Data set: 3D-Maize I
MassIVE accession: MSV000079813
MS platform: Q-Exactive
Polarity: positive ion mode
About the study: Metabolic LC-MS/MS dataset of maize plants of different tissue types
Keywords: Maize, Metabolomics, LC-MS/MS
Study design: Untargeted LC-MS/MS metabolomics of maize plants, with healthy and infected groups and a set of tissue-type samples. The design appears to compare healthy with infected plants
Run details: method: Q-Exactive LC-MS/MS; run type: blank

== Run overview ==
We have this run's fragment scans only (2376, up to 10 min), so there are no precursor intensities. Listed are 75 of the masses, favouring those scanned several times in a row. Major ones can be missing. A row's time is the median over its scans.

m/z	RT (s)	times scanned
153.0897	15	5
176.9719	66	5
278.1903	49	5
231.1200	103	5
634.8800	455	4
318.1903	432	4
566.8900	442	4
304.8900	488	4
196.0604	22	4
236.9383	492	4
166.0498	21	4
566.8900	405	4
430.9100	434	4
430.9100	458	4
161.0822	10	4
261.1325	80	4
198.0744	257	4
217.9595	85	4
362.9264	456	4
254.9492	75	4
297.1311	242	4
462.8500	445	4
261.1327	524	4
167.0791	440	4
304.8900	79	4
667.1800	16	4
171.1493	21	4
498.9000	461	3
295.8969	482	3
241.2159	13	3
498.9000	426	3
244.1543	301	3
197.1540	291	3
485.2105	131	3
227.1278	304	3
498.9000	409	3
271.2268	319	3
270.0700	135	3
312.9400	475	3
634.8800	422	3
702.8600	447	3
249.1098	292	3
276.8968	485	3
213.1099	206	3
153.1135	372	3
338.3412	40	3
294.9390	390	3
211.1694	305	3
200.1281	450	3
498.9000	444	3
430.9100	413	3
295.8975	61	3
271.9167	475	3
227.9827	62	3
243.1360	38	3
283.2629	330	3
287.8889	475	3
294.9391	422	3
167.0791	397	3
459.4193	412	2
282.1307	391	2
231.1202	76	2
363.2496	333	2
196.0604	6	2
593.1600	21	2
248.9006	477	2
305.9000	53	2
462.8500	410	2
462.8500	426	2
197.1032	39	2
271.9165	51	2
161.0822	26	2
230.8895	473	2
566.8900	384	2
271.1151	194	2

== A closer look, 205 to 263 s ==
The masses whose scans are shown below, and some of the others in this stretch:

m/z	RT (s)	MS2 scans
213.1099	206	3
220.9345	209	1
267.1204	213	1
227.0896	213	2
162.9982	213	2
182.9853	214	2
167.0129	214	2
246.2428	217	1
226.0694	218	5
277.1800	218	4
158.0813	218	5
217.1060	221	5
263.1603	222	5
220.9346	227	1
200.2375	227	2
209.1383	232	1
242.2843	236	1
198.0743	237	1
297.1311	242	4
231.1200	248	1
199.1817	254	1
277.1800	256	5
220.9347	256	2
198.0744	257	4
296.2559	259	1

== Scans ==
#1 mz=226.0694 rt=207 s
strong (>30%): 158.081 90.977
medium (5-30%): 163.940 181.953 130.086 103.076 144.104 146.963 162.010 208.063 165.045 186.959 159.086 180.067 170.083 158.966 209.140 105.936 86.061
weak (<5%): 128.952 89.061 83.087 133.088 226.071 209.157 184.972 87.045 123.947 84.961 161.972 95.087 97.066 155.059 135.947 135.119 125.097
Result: Best ion formula, uncertain: C10H12NO5+.

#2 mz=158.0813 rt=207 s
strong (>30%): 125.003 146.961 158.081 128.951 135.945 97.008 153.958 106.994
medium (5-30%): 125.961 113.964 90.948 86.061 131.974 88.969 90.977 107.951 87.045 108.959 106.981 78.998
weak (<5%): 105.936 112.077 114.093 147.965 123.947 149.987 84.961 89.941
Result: Ion formula C7H12NO3+; adduct and structure open. Another ion of the same compound would help confirm this. Much of the strong signal is not assigned to this ion.

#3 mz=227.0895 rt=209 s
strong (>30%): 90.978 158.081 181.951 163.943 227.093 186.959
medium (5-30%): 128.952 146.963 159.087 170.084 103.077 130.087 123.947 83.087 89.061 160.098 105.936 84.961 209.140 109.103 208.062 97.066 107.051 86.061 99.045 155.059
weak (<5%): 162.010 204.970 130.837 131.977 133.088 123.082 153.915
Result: Small ions: 160.098 C7H14NO3+, 83.087 C6H11+.

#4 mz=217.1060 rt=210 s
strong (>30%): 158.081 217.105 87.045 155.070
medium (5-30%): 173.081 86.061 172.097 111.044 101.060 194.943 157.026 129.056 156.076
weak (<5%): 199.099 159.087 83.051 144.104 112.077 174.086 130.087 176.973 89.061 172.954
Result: Small ions: 101.060 C5H9O2+, 87.045 C4H7O2+, 86.061 C4H8NO+.

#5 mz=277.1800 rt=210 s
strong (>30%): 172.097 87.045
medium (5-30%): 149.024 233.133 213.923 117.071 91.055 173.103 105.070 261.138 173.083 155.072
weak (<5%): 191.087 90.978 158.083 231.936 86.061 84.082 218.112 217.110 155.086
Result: Best ion formula, uncertain: C17H25O3+. A better scan would help confirm this. Much of the strong signal is not assigned to this ion.

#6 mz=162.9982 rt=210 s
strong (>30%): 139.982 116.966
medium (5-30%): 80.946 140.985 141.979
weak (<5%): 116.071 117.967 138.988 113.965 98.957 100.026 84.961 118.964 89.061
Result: Reads as inorganic or metal-containing ion. Confidence 0.80.

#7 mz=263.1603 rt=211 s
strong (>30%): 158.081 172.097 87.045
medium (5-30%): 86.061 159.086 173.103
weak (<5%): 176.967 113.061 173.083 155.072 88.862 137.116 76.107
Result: Best ion formula, uncertain: C11H23N2O5+. Confidence 0.80.
Candidates, with the chance of each: NCCOCCOCCNC(=O)CCCC(=O)O as [M+H]+: 0.06; 2-(butanoylamino)-5-ethoxy-5-oxopentanoic acid, CCCC(=O)NC(CCC(=O)OCC)C(=O)O as [M+NH4]+: 0.06; not listed: 0.88
Assigned peaks: 86.061 C4H8NO+; 87.045 C4H7O2+; 113.061 C6H9O2+; 158.081 C7H12NO3+; 172.097 C8H14NO3+ (C3H9NO2 lost)

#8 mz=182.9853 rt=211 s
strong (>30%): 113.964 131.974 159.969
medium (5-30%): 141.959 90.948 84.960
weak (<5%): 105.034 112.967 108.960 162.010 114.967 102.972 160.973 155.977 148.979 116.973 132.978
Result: Reads as inorganic or metal-containing ion. Confidence 0.80.

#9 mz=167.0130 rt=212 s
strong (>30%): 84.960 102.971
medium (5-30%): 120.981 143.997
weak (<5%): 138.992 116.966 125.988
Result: Reads as inorganic or metal-containing ion. Confidence 0.80.

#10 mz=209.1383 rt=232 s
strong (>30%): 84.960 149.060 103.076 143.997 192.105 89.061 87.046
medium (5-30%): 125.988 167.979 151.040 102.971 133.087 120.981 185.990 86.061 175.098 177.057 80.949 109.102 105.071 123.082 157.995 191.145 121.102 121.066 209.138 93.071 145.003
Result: Best ion formula, uncertain: C9H21O5+. Much of the strong signal is not assigned to this ion.

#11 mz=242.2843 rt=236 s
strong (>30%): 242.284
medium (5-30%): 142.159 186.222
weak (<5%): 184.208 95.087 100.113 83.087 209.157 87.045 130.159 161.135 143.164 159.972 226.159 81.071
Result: C16H36N, seen as [M]+; assigned to Tetrabutylammonium, CCCC[N+](CCCC)(CCCC)CCCC. Confidence 0.94.
Candidates for C16H36N [M]+, with the chance of each: Tetrabutylammonium, CCCC[N+](CCCC)(CCCC)CCCC: 0.94; not listed: 0.06
Assigned peaks: 83.087 C6H11+; 100.113 C6H14N+; 130.159 C8H20N+; 142.159 C9H20N+; 186.222 C12H28N+ (C4H8 lost); 242.284 C16H36N+ precursor

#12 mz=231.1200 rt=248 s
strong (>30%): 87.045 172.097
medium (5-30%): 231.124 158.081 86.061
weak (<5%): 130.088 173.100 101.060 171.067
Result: Not annotated.

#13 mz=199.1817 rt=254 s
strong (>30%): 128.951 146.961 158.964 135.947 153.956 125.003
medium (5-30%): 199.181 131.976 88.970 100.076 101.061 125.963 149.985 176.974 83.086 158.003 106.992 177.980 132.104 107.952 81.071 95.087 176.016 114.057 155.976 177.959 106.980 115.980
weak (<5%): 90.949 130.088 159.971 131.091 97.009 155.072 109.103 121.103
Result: Best ion formula, uncertain: C11H23N2O+. This spectrum alone may not be enough to confirm it. Much of the strong signal is not assigned to this ion.

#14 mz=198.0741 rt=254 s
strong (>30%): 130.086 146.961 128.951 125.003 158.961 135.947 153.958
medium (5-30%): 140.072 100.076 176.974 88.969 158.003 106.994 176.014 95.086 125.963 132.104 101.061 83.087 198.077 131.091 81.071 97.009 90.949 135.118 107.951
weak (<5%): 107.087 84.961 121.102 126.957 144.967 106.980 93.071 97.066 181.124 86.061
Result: Best ion formula, uncertain: C7H13NNaO4+. Another ion of the same compound would help confirm this. Much of the strong signal is not assigned to this ion.

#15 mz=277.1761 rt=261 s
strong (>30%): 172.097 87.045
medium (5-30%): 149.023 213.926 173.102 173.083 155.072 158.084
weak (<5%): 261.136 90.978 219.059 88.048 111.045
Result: Best ion formula, uncertain: C12H25N2O5+. Confidence 0.90.
Assigned peaks: 87.045 C4H7O2+; 149.023 C8H5O3+; 172.097 C8H14NO3+

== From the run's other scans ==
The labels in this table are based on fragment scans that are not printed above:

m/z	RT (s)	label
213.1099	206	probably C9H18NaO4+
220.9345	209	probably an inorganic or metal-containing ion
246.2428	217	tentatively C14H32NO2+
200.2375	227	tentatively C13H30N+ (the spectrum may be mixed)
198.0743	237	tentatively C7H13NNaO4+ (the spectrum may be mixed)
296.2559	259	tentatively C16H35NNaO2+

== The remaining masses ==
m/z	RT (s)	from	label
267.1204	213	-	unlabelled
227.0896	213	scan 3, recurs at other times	unlabelled (perhaps background, or a peak's tail)
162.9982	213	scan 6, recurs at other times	probably an inorganic or metal-containing ion (perhaps background, or a peak's tail)
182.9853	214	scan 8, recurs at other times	probably an inorganic or metal-containing ion (perhaps background, or a peak's tail)
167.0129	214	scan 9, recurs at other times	probably an inorganic or metal-containing ion (perhaps background, or a peak's tail)
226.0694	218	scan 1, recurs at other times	tentatively C10H12NO5+ (perhaps background, or a peak's tail)
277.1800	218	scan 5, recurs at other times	tentatively C17H25O3+ (the spectrum may be mixed) (perhaps background, or a peak's tail)
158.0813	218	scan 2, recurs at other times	probably C7H12NO3+ (the spectrum may be mixed) (perhaps background, or a peak's tail)
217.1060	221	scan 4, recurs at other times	unlabelled (perhaps background, or a peak's tail)
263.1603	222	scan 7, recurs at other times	tentatively C11H23N2O5+ (perhaps background, or a peak's tail)
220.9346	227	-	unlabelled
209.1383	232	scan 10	tentatively C9H21O5+ (the spectrum may be mixed)
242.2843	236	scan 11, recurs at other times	Tetrabutylammonium, C16H36N [M]+, usually a lab contaminant (perhaps background, or a peak's tail)
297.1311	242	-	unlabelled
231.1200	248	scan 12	unlabelled
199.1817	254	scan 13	tentatively C11H23N2O+ (the spectrum may be mixed)
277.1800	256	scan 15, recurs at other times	tentatively C12H25N2O5+ (perhaps background, or a peak's tail)
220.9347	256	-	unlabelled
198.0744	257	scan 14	tentatively C7H13NNaO4+ (the spectrum may be mixed)